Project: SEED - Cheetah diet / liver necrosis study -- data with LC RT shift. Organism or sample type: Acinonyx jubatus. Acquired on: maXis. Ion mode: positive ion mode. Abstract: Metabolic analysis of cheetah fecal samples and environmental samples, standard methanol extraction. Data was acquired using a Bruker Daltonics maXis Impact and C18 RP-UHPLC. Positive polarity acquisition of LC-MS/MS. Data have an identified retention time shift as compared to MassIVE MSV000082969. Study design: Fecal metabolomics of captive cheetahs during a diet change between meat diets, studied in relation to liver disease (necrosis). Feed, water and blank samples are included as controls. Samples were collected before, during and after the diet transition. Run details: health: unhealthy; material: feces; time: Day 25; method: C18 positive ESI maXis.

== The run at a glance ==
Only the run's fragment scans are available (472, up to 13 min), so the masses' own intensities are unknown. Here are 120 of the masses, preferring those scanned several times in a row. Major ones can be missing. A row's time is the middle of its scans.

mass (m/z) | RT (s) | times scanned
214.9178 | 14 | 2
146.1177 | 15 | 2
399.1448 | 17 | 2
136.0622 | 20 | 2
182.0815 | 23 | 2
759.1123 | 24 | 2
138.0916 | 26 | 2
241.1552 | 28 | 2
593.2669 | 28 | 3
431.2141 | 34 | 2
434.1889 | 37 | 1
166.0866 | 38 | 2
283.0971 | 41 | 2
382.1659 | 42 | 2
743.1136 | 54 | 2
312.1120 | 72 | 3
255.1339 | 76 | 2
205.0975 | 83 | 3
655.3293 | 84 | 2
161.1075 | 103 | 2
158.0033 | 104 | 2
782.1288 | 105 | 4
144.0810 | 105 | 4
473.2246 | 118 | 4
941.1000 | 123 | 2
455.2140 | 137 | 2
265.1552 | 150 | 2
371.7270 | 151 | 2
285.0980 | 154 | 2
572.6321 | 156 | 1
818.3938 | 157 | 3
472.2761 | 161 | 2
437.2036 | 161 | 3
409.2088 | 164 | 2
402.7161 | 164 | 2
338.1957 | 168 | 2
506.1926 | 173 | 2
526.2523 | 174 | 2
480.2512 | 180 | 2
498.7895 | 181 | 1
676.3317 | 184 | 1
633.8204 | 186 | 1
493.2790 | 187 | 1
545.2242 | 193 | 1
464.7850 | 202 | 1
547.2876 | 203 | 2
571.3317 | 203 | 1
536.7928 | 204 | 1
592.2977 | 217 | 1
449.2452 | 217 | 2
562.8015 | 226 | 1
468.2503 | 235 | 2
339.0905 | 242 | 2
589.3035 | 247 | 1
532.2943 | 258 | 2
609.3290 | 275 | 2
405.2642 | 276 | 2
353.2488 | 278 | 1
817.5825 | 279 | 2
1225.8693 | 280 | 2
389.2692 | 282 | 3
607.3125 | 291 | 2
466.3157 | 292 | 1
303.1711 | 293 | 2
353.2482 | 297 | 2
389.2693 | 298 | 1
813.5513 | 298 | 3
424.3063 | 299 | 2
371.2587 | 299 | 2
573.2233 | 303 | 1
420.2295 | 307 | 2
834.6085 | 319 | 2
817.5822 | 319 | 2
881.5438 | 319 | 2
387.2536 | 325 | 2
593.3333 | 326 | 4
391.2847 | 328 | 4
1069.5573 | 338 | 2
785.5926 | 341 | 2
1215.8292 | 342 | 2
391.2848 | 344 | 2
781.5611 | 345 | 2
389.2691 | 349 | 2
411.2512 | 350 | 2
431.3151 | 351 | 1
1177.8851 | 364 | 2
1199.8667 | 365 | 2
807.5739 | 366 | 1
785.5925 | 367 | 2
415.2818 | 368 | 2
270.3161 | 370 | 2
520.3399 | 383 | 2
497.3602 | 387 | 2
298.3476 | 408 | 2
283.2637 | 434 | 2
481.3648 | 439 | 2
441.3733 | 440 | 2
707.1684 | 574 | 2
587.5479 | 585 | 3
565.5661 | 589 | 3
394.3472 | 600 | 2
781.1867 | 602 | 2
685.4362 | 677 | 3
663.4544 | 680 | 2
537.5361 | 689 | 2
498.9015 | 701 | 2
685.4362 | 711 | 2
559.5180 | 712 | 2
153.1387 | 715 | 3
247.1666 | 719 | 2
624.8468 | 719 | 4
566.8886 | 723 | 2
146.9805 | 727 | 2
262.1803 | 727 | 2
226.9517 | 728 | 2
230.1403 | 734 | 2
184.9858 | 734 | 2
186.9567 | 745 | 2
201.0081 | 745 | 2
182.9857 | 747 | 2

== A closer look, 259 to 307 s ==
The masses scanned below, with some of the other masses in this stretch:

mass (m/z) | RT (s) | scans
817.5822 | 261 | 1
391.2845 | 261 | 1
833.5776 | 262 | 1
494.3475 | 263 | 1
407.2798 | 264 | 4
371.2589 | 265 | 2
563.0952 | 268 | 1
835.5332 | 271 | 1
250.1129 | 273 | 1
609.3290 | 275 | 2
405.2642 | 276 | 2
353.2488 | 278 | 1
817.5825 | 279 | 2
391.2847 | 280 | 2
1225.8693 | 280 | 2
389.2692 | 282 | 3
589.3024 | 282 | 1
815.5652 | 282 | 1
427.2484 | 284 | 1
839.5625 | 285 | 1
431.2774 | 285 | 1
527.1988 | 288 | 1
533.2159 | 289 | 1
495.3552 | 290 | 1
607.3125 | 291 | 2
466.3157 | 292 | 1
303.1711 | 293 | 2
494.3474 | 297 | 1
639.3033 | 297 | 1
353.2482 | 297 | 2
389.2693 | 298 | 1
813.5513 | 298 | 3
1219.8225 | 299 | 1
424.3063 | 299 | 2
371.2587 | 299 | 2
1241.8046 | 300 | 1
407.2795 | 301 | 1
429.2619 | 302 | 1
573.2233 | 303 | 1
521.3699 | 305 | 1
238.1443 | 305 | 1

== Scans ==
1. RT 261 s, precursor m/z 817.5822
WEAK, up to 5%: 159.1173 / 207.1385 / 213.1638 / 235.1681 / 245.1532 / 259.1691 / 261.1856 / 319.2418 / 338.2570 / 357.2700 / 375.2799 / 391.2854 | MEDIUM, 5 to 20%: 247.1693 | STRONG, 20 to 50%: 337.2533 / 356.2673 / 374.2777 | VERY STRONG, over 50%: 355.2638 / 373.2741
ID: The ion is C48H81O10+.
Peak assignments:
- 247.1693 C16H23O2+
- 319.2418 C24H31+
- 337.2533 C24H33O+
- 355.2638 C24H35O2+
- 373.2741 C24H37O3+

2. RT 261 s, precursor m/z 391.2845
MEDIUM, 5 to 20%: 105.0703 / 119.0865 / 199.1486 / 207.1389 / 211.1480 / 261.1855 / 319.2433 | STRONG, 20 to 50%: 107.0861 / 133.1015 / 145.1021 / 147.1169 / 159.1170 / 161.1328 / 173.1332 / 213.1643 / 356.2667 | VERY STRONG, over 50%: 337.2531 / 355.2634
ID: Neutral formula C24H40O5 ([M+H-H2O]+); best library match cholic acid, SMILES OC(=O)CCC(C)C1CCC2C3C(O)CC4CC(O)CCC4(C)C3CC(O)C12C. The isomer 3a,4b,7a-trihydroxy-5b-cholanoic acid (CC(CCC(=O)O)C1CCC2C3C(O)CC4C(O)C(O)CCC4(C)C3CCC12C) fits about as well.
Peak assignments:
- 105.0703 C8H9+
- 107.0861 C8H11+
- 119.0865 C9H11+
- 133.1015 C10H13+
- 145.1021 C11H13+
- 147.1169 C11H15+
- 159.1170 C12H15+
- 161.1328 C12H17+
- 173.1332 C13H17+
- 199.1486 C15H19+ loss of C9H20O4
- 207.1389 C13H19O2+ loss of C11H20O2
- 211.1480 C16H19+
- 213.1643 C16H21+ loss of C8H18O4
- 261.1855 C17H25O2+ loss of C7H14O2
- 319.2433 C24H31+
- 337.2531 C24H33O+ loss of 3 H2O
- 355.2634 C24H35O2+ loss of 2 H2O

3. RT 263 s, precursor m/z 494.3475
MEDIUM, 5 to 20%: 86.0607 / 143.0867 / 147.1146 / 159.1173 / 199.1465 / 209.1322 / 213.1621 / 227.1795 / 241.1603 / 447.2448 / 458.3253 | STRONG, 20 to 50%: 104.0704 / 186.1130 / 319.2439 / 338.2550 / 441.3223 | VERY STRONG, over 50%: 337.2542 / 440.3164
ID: Tentatively CCOC(=O)CNC(=O)CCC(C)C1CCC2C3C(O)CC4CC(O)CCC4(C)C3CC(O)C12C or a related isomer (C28H47NO6, [M+H]+). Class: Steroids and steroid derivatives.
Peak assignments:
- 86.0607 C4H8NO+
- 104.0704 C4H10NO2+
- 143.0867 C11H11+
- 159.1173 C12H15+
- 186.1130 C9H16NO3+
- 209.1322 C16H17+
- 227.1795 C17H23+
- 440.3164 C28H42NO3+ loss of 3 H2O
Structure candidates for C28H47NO6 [M+H]+, most likely first:
- CCOC(=O)CNC(=O)CCC(C)C1CCC2C3C(O)CC4CC(O)CCC4(C)C3CC(O)C12C (0.16)
- other (0.84)

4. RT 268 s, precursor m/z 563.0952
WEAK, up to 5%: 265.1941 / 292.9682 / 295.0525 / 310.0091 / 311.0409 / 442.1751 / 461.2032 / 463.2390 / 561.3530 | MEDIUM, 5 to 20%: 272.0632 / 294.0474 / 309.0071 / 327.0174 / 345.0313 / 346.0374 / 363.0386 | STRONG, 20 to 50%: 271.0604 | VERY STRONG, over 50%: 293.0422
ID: The ion is C30H20NaO10+.
Peak assignments:
- 271.0604 C15H11O5+
- 293.0422 C15H10NaO5+

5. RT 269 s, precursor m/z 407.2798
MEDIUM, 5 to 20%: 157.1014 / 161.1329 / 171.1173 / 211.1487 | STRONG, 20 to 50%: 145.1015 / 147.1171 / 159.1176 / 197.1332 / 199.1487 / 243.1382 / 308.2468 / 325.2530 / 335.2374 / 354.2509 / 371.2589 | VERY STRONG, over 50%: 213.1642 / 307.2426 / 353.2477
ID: [M+H]+, C24H38O5, CC(CCC(=O)O)C1CCC2C3C(O)CC4CC(O)CCC4(C)C3CC(=O)C12C, 3-alpha-7-beta-12-keto [level 2]. (Lipids and lipid-like molecules > Steroids and steroid derivatives).
Peak assignments:
- 145.1015 C11H13+
- 147.1171 C11H15+
- 157.1014 C12H13+
- 159.1176 C12H15+
- 161.1329 C12H17+
- 171.1173 C13H15+
- 197.1332 C15H17+
- 199.1487 C15H19+
- 211.1487 C16H19+
- 213.1642 C16H21+ loss of C8H18O5
- 307.2426 C23H31+
- 325.2530 C23H33O+
- 335.2374 C24H31O+
- 353.2477 C24H33O2+ loss of 3 H2O
- 371.2589 C24H35O3+ loss of 2 H2O

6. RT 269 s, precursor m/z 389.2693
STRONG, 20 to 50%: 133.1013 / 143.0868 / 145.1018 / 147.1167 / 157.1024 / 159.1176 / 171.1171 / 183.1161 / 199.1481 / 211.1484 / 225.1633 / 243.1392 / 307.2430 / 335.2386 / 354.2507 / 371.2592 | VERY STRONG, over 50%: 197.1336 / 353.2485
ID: The ion is C24H37O4+. Class: Steroids and steroid derivatives.
Peak assignments:
- 133.1013 C10H13+
- 143.0868 C11H11+
- 145.1018 C11H13+
- 147.1167 C11H15+
- 157.1024 C12H13+
- 159.1176 C12H15+
- 171.1171 C13H15+
- 197.1336 C15H17+ loss of C9H20O4
- 199.1481 C15H19+ loss of C9H18O4
- 211.1484 C16H19+ loss of C8H18O4
- 225.1633 C17H21+ loss of C7H16O4
- 243.1392 C16H19O2+ loss of C8H18O2
- 307.2430 C23H31+
- 335.2386 C24H31O+ loss of 3 H2O
- 353.2485 C24H33O2+ loss of 2 H2O
- 371.2592 C24H35O3+ loss of H2O
Structure candidates, most likely first:
- 3-Dehydrocholic acid, CC(CCC(=O)O)C1CCC2C3C(O)CC4CC(=O)CCC4(C)C3CC(O)C12C as [M+H-H2O]+ (0.15)
- 3,12-Diketocholanic acid, CC(CCC(=O)O)C1CCC2C3CCC4CC(=O)CCC4(C)C3CC(=O)C12C as [M+H]+ (0.07)
- CC(CCC(=O)O)C1CCC2C3C(O)CC4(O)CC(O)CCC4(C)C3CC(O)C12C as [M+H-2H2O]+ (0.05)
- CC(CCC(=O)O)C1CCC2C3C(O)C(O)C4CC(O)CCC4(C)C3CC(O)C12C as [M+H-2H2O]+ (0.04)
- 1beta-Hydroxycholic acid, CC(CCC(=O)O)C1CCC2C3C(O)CC4CC(O)CC(O)C4(C)C3CC(O)C12C as [M+H-2H2O]+ (0.04)
- other (0.65)

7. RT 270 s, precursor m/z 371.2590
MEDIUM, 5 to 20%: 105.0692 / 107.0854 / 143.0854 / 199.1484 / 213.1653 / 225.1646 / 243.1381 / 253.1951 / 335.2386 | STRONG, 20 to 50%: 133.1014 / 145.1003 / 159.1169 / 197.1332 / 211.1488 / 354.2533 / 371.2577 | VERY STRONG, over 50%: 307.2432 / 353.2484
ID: Comes out with scan 5, and the two masses fit one molecule, C24H38O5, as [M+H]+ there and [M+H-2H2O]+ here. The ion is then C24H35O3+.
Peak assignments:
- 105.0692 C8H9+
- 107.0854 C8H11+
- 133.1014 C10H13+
- 143.0854 C11H11+
- 159.1169 C12H15+
- 197.1332 C15H17+ loss of C9H18O3
- 199.1484 C15H19+ loss of C9H16O3
- 211.1488 C16H19+ loss of C8H16O3
- 225.1646 C17H21+ loss of C7H14O3
- 243.1381 C16H19O2+ loss of C8H16O
- 253.1951 C19H25+ loss of C5H10O3
- 307.2432 C23H31+ loss of CH2O2 + H2O
- 335.2386 C24H31O+ loss of 2 H2O
- 353.2484 C24H33O2+ loss of H2O
- 371.2577 C24H35O3+ precursor

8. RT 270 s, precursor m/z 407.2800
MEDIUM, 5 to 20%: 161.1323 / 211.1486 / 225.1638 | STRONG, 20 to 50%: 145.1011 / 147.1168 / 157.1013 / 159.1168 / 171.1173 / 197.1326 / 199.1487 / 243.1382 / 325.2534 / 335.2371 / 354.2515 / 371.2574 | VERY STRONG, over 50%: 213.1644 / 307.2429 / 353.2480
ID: C24H38O5, seen as [M+H]+. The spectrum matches 3-alpha-7-beta-12-keto, C1CC2C3C(O)CC4CC(O)CCC4(C)C3CC(=O)C2(C)C1C(C)CCC(=O)O (MSI level 2).
Peak assignments:
- 145.1011 C11H13+
- 147.1168 C11H15+
- 157.1013 C12H13+
- 159.1168 C12H15+
- 161.1323 C12H17+
- 171.1173 C13H15+
- 197.1326 C15H17+
- 199.1487 C15H19+
- 211.1486 C16H19+
- 213.1644 C16H21+ loss of C8H18O5
- 307.2429 C23H31+
- 325.2534 C23H33O+
- 335.2371 C24H31O+
- 353.2480 C24H33O2+ loss of 3 H2O
- 371.2574 C24H35O3+ loss of 2 H2O

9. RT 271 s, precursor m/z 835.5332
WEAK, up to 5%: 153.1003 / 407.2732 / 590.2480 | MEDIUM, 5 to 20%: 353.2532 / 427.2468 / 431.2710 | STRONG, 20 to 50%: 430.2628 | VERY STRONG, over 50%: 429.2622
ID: The ion is C48H76NaO10+. Class: Steroids and steroid derivatives.
Peak assignments:
- 353.2532 C17H37O7+
- 427.2468 C24H36NaO5+
- 429.2622 C24H38NaO5+

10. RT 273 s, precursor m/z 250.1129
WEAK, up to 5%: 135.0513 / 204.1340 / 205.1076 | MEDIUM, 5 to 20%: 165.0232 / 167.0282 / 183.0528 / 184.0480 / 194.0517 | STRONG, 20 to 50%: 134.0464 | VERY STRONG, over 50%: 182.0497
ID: Ion C11H16N5S+, likely [M+H]+ of C11H15N5S; structure open. Class: Imidazopyrimidines.
Peak assignments:
- 134.0464 C5H4N5+ loss of C6H12S
- 165.0232 C6H5N4S+ loss of C5H11N
- 182.0497 C6H8N5S+ loss of C5H8
Structure candidates for C11H15N5S [M+H]+, most likely first:
- N-(3-methylbut-2-enyl)-2-methylsulfanyl-7H-purin-6-amine, CSc1nc(NCC=C(C)C)c2[nH]cnc2n1 (0.34)
- other (0.66)

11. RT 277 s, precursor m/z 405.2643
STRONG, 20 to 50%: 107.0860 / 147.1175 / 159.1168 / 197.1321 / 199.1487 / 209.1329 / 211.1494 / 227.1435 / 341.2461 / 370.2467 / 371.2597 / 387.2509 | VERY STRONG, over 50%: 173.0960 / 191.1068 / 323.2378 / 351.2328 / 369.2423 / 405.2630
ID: Ion C24H37O5+, likely [M+H]+ of C24H36O5; structure open. Class: Steroids and steroid derivatives.
Peak assignments:
- 107.0860 C8H11+
- 147.1175 C11H15+
- 159.1168 C12H15+
- 173.0960 C12H13O+
- 191.1068 C12H15O2+
- 197.1321 C15H17+
- 199.1487 C15H19+
- 209.1329 C16H17+
- 211.1494 C16H19+ loss of C8H18O5
- 227.1435 C16H19O+ loss of C8H18O4
- 323.2378 C23H31O+
- 351.2328 C24H31O2+ loss of 3 H2O
- 369.2423 C24H33O3+ loss of 2 H2O
- 405.2630 C24H37O5+ precursor
Structure candidates for C24H36O5 [M+H]+, most likely first:
- 2beta,3beta-Dihydroxy-6-oxo-5alpha-chol-7-en-24-oic acid, CC(CCC(=O)O)C1CCC2C3=CC(=O)C4CC(O)C(O)CC4(C)C3CCC21C (0.32)
- 6,7-diketolithocholic acid, CC(CCC(=O)O)C1CCC2C3C(=O)C(=O)C4CC(O)CCC4(C)C3CCC12C (0.07)
- other (0.61)

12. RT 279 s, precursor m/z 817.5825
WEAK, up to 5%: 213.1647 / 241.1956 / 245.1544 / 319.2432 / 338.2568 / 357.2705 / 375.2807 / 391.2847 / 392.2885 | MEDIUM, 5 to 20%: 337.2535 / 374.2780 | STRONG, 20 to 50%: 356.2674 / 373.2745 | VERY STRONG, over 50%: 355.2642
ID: The ion is C48H81O10+. Class: Steroids and steroid derivatives.
Peak assignments:
- 337.2535 C24H33O+
- 355.2642 C24H35O2+
- 373.2745 C24H37O3+

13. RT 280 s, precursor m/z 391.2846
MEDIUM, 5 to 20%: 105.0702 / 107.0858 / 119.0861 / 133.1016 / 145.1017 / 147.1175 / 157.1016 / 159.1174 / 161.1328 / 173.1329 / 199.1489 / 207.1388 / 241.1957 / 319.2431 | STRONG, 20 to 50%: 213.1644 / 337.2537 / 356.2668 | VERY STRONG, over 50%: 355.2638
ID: The ion is C24H39O4+. Class: Steroids and steroid derivatives.
Peak assignments:
- 105.0702 C8H9+
- 107.0858 C8H11+
- 119.0861 C9H11+
- 133.1016 C10H13+
- 145.1017 C11H13+
- 147.1175 C11H15+
- 157.1016 C12H13+
- 159.1174 C12H15+
- 161.1328 C12H17+
- 173.1329 C13H17+
- 199.1489 C15H19+ loss of C9H20O4
- 207.1388 C13H19O2+ loss of C11H20O2
- 213.1644 C16H21+ loss of C8H18O4
- 241.1957 C18H25+ loss of C6H14O4
- 319.2431 C24H31+
- 337.2537 C24H33O+ loss of 3 H2O
- 355.2638 C24H35O2+ loss of 2 H2O

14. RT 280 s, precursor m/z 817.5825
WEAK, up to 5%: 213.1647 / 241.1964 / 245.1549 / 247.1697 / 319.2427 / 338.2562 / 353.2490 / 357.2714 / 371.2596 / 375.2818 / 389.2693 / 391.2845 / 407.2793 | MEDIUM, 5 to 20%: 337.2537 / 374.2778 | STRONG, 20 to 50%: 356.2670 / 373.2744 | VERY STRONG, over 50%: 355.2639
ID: The ion is C48H81O10+. Class: Steroids and steroid derivatives.
Peak assignments:
- 337.2537 C24H33O+
- 355.2639 C24H35O2+
- 373.2744 C24H37O3+

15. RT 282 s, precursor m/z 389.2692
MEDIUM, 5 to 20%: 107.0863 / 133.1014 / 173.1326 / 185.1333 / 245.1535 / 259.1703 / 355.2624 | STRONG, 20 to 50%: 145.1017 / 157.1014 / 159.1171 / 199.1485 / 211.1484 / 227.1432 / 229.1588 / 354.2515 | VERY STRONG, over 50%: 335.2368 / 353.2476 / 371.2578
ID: The ion is C24H37O4+.
Peak assignments:
- 107.0863 C8H11+
- 133.1014 C10H13+
- 145.1017 C11H13+
- 157.1014 C12H13+
- 159.1171 C12H15+
- 173.1326 C13H17+
- 185.1333 C14H17+
- 199.1485 C15H19+ loss of C9H18O4
- 211.1484 C16H19+ loss of C8H18O4
- 227.1432 C16H19O+ loss of C8H18O3
- 229.1588 C16H21O+ loss of C8H16O3
- 245.1535 C16H21O2+ loss of C8H16O2
- 259.1703 C17H23O2+ loss of C7H14O2
- 335.2368 C24H31O+ loss of 3 H2O
- 353.2476 C24H33O2+ loss of 2 H2O
- 371.2578 C24H35O3+ loss of H2O

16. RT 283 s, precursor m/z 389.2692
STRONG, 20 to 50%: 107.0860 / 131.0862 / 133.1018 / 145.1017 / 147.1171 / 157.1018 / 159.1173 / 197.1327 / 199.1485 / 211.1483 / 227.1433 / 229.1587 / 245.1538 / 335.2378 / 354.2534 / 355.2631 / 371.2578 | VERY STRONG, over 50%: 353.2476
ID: The ion is C24H37O4+. Class: Steroids and steroid derivatives.
Peak assignments:
- 107.0860 C8H11+
- 131.0862 C10H11+
- 133.1018 C10H13+
- 145.1017 C11H13+
- 147.1171 C11H15+
- 157.1018 C12H13+
- 159.1173 C12H15+
- 197.1327 C15H17+ loss of C9H20O4
- 199.1485 C15H19+ loss of C9H18O4
- 211.1483 C16H19+ loss of C8H18O4
- 227.1433 C16H19O+ loss of C8H18O3
- 229.1587 C16H21O+ loss of C8H16O3
- 245.1538 C16H21O2+ loss of C8H16O2
- 335.2378 C24H31O+ loss of 3 H2O
- 353.2476 C24H33O2+ loss of 2 H2O
- 371.2578 C24H35O3+ loss of H2O

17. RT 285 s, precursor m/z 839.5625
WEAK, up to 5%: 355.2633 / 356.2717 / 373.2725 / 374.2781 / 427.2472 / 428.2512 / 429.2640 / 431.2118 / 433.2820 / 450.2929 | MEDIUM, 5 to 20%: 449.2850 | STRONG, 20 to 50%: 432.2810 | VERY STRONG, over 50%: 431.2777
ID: The ion is C48H80NaO10+. Class: Steroids and steroid derivatives.
Peak assignments:
- 429.2640 C26H37O5+
- 431.2777 C24H40NaO5+
- 449.2850 C33H37O+

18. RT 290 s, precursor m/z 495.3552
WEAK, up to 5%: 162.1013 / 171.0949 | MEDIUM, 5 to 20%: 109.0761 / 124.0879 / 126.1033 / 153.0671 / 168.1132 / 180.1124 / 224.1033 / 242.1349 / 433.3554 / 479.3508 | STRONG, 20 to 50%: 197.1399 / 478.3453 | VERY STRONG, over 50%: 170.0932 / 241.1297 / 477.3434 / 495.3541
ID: Ion C26H47N4O5+, likely [M+H]+ of C26H46N4O5; structure open.
Peak assignments:
- 109.0761 C6H9N2+
- 124.0879 C6H10N3+
- 126.1033 C6H12N3+
- 153.0671 C7H9N2O2+
- 168.1132 C8H14N3O+
- 170.0932 C7H12N3O2+
- 197.1399 C9H17N4O+
- 224.1033 C10H14N3O3+
- 241.1297 C10H17N4O3+
- 433.3554 C25H45N4O2+ loss of CH2O3
- 477.3434 C26H45N4O4+ loss of H2O
- 495.3541 C26H47N4O5+ precursor
Structure candidates for C26H46N4O5 [M+H]+, most likely first:
- CCCCCCCCCCCCCC(O)CC(=O)NCCC(=O)NC(Cc1cncn1C)C(=O)O (in silico) (0.06)
- Cn1cncc1CC(NC(=O)CCNC(=O)CCCCCCCCCCCCCCCO)C(=O)O (in silico) (0.04)
- other (0.90)

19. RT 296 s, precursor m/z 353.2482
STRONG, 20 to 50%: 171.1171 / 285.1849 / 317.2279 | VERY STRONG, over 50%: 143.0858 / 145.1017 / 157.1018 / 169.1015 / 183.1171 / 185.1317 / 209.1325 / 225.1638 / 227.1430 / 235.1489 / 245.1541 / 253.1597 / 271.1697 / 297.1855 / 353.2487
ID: The ion is C24H33O2+.
Peak assignments:
- 143.0858 C11H11+
- 145.1017 C11H13+
- 157.1018 C12H13+ loss of C12H20O2
- 169.1015 C13H13+ loss of C11H20O2
- 171.1171 C13H15+ loss of C11H18O2
- 183.1171 C14H15+ loss of C10H18O2
- 209.1325 C16H17+ loss of C8H16O2
- 225.1638 C17H21+ loss of C7H12O2
- 227.1430 C16H19O+ loss of C8H14O
- 235.1489 C18H19+ loss of C6H14O2
- 245.1541 C16H21O2+ loss of C8H12
- 253.1597 C18H21O+ loss of C6H12O
- 271.1697 C18H23O2+ loss of C6H10
- 285.1849 C19H25O2+ loss of C5H8
- 297.1855 C20H25O2+ loss of C4H8
- 317.2279 C24H29+ loss of 2 H2O
- 353.2487 C24H33O2+ precursor

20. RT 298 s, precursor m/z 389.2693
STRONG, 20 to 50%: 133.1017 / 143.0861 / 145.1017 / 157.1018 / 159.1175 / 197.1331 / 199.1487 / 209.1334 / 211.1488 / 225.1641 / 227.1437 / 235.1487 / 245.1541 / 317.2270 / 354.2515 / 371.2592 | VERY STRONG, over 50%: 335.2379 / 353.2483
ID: The ion is C24H37O4+.
Peak assignments:
- 133.1017 C10H13+
- 143.0861 C11H11+
- 145.1017 C11H13+
- 157.1018 C12H13+
- 159.1175 C12H15+
- 197.1331 C15H17+ loss of C9H20O4
- 199.1487 C15H19+ loss of C9H18O4
- 209.1334 C16H17+
- 211.1488 C16H19+ loss of C8H18O4
- 225.1641 C17H21+ loss of C7H16O4
- 227.1437 C16H19O+ loss of C8H18O3
- 245.1541 C16H21O2+ loss of C8H16O2
- 317.2270 C24H29+
- 335.2379 C24H31O+ loss of 3 H2O
- 353.2483 C24H33O2+ loss of 2 H2O
- 371.2592 C24H35O3+ loss of H2O

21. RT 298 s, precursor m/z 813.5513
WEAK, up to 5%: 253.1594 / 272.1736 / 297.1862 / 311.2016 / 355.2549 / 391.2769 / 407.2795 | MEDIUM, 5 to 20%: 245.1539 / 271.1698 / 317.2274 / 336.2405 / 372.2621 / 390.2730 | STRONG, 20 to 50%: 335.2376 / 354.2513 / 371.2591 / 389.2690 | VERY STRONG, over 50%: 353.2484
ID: The ion is C48H77O10+. Class: Steroids and steroid derivatives.
Peak assignments:
- 245.1539 C16H21O2+
- 271.1698 C18H23O2+
- 317.2274 C24H29+
- 335.2376 C24H31O+
- 353.2484 C24H33O2+
- 371.2591 C24H35O3+
- 389.2690 C24H37O4+
- 407.2795 C24H39O5+

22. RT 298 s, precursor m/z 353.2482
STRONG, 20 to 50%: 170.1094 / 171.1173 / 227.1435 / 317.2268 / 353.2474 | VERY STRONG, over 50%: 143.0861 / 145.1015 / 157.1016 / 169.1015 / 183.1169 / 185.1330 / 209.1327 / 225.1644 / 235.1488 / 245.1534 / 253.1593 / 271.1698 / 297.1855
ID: The ion is C24H33O2+. Class: Steroids and steroid derivatives. May be an in-source fragment.
Peak assignments:
- 143.0861 C11H11+
- 145.1015 C11H13+
- 157.1016 C12H13+ loss of C12H20O2
- 169.1015 C13H13+ loss of C11H20O2
- 170.1094 C13H14+•
- 171.1173 C13H15+ loss of C11H18O2
- 183.1169 C14H15+ loss of C10H18O2
- 185.1330 C14H17+ loss of C10H16O2
- 209.1327 C16H17+ loss of C8H16O2
- 225.1644 C17H21+ loss of C7H12O2
- 227.1435 C16H19O+ loss of C8H14O
- 235.1488 C18H19+ loss of C6H14O2
- 245.1534 C16H21O2+ loss of C8H12
- 253.1593 C18H21O+ loss of C6H12O
- 271.1698 C18H23O2+ loss of C6H10
- 297.1855 C20H25O2+ loss of C4H8
- 317.2268 C24H29+ loss of 2 H2O
- 353.2474 C24H33O2+ precursor

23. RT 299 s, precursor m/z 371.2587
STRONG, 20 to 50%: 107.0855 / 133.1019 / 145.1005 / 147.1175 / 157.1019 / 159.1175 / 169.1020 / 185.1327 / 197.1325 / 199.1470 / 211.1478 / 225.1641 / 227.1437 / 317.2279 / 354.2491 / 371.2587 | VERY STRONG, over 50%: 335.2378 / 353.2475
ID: The ion is C24H35O3+. May be an in-source fragment.
Peak assignments:
- 107.0855 C8H11+
- 133.1019 C10H13+
- 145.1005 C11H13+
- 147.1175 C11H15+
- 157.1019 C12H13+
- 159.1175 C12H15+
- 169.1020 C13H13+
- 185.1327 C14H17+ loss of C10H18O3
- 197.1325 C15H17+ loss of C9H18O3
- 211.1478 C16H19+ loss of C8H16O3
- 225.1641 C17H21+ loss of C7H14O3
- 227.1437 C16H19O+ loss of C8H16O2
- 317.2279 C24H29+ loss of 3 H2O
- 335.2378 C24H31O+ loss of 2 H2O
- 353.2475 C24H33O2+ loss of H2O
- 371.2587 C24H35O3+ precursor

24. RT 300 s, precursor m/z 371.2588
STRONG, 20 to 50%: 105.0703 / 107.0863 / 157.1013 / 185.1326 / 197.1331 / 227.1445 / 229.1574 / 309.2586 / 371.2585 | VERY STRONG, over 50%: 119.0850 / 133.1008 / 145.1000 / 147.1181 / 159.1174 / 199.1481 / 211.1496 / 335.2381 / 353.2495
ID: The ion is C24H35O3+. May be an in-source fragment.
Peak assignments:
- 105.0703 C8H9+
- 107.0863 C8H11+
- 119.0850 C9H11+
- 133.1008 C10H13+
- 147.1181 C11H15+
- 157.1013 C12H13+
- 159.1174 C12H15+
- 185.1326 C14H17+ loss of C10H18O3
- 197.1331 C15H17+ loss of C9H18O3
- 199.1481 C15H19+ loss of C9H16O3
- 227.1445 C16H19O+ loss of C8H16O2
- 309.2586 C23H33+ loss of CH2O3
- 335.2381 C24H31O+ loss of 2 H2O
- 353.2495 C24H33O2+ loss of H2O
- 371.2585 C24H35O3+ precursor

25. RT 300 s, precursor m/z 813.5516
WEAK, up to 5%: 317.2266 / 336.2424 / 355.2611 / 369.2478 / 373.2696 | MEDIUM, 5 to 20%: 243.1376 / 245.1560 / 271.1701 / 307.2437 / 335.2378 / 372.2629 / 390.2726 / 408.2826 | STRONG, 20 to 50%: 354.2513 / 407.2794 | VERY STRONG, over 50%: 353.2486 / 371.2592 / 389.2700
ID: The ion is C48H77O10+. Class: Steroids and steroid derivatives.
Peak assignments:
- 243.1376 C16H19O2+
- 271.1701 C18H23O2+
- 307.2437 C23H31+
- 335.2378 C24H31O+
- 353.2486 C24H33O2+
- 371.2592 C24H35O3+
- 389.2700 C24H37O4+
- 407.2794 C24H39O5+

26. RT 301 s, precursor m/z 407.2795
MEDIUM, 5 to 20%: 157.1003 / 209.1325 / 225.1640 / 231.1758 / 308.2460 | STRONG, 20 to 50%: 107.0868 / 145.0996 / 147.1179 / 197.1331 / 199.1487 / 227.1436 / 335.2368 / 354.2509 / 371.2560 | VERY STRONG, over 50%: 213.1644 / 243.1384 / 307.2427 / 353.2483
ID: C24H38O5, seen as [M+H]+. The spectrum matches 3-alpha-7-beta-12-keto, CC(CCC(=O)O)C1CCC2C3C(O)CC4CC(O)CCC4(C)C3CC(=O)C12C (MSI level 2).
Peak assignments:
- 147.1179 C11H15+
- 197.1331 C15H17+
- 199.1487 C15H19+
- 213.1644 C16H21+ loss of C8H18O5
- 231.1758 C16H23O+ loss of C8H16O4
- 307.2427 C23H31+
- 335.2368 C24H31O+
- 353.2483 C24H33O2+ loss of 3 H2O

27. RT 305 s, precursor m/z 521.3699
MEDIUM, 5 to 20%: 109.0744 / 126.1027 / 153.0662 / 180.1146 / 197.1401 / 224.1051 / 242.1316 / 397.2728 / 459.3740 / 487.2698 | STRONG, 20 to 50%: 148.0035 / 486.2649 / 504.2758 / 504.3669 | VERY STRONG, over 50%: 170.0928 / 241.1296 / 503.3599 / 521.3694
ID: Ion C28H49N4O5+, likely [M+H]+ of C28H48N4O5; structure open.
Peak assignments:
- 126.1027 C6H12N3+
- 153.0662 C7H9N2O2+
- 170.0928 C7H12N3O2+
- 197.1401 C9H17N4O+
- 241.1296 C10H17N4O3+
- 397.2728 C26H37O3+
- 503.3599 C28H47N4O4+ loss of H2O
- 504.3669 C28H48N4O4+•
- 521.3694 C28H49N4O5+ precursor
Structure candidates for C28H48N4O5 [M+H]+, most likely first:
- CCCCCCC(O)CC=CCCCCCCCC(=O)NCCC(=O)NC(Cc1cncn1C)C(=O)O (in silico) (0.16)
- other (0.84)

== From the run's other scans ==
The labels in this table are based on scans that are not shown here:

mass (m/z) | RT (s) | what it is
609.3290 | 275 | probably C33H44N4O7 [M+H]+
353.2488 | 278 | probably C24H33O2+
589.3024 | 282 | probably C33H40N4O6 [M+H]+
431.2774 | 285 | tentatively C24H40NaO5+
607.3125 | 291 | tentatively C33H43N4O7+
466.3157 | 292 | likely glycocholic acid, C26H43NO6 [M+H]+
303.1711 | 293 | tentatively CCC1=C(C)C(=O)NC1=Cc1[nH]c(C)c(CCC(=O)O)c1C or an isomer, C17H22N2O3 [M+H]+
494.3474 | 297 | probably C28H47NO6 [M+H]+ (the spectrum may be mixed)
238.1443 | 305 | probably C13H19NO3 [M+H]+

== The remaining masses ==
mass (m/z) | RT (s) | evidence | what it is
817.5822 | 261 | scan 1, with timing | probably [2M+H]+ of the molecule that gives 391.2845 (putatively cholic acid or an isomer)
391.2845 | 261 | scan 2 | putatively cholic acid or an isomer, C24H40O5 [M+H-H2O]+
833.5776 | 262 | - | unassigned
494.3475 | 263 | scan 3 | tentatively CCOC(=O)CNC(=O)CCC(C)C1CCC2C3C(O)CC4CC(O)CCC4(C)C3CC(O)C12C or an isomer, C28H47NO6 [M+H]+
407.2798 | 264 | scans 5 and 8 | putatively 3-alpha-7-beta-12-keto, C24H38O5 [M+H]+
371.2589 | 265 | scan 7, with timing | probably [M+H-2H2O]+ of the molecule that gives 407.2798 (putatively 3-alpha-7-beta-12-keto)
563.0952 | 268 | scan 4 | C30H20NaO10+
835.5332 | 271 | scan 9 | C48H76NaO10+
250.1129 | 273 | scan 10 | probably C11H15N5S [M+H]+
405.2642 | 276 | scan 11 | probably C24H36O5 [M+H]+
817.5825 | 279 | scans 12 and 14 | C48H81O10+
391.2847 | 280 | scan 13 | C24H39O4+
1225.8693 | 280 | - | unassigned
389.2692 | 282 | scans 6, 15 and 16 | C24H37O4+
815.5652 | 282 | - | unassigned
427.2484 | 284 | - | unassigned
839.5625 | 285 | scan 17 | C48H80NaO10+
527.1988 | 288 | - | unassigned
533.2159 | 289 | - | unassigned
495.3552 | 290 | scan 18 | probably C26H46N4O5 [M+H]+
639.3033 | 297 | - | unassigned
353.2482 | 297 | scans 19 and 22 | C24H33O2+
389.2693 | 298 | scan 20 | C24H37O4+
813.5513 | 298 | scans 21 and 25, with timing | probably [2M+H]+ of the molecule that gives 407.2795 (putatively 3-alpha-7-beta-12-keto)
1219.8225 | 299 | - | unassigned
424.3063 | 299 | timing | probably [M+NH4]+ of the molecule that gives 407.2795 (putatively 3-alpha-7-beta-12-keto)
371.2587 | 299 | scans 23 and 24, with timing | probably [M+H-2H2O]+ of the molecule that gives 407.2795 (putatively 3-alpha-7-beta-12-keto)
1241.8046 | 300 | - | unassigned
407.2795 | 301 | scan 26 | putatively 3-alpha-7-beta-12-keto, C24H38O5 [M+H]+
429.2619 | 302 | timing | probably [M+Na]+ of the molecule that gives 407.2795 (putatively 3-alpha-7-beta-12-keto)
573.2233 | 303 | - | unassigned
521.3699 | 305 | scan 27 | probably C28H48N4O5 [M+H]+

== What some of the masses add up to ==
- At 261 s, 2 masses probably come from one molecule, putatively cholic acid or an isomer (C24H40O5): 391.2845 [M+H-H2O]+ and 817.5822 [2M+H]+.
- At 264 s, 2 masses probably come from one molecule, putatively 3-alpha-7-beta-12-keto (C24H38O5): 407.2798 [M+H]+ and 371.2589 [M+H-2H2O]+.
- At 301 s, 5 masses probably come from one molecule, putatively 3-alpha-7-beta-12-keto (C24H38O5): 407.2795 [M+H]+, 429.2619 [M+Na]+, 424.3063 [M+NH4]+, 371.2587 [M+H-2H2O]+ and 813.5513 [2M+H]+.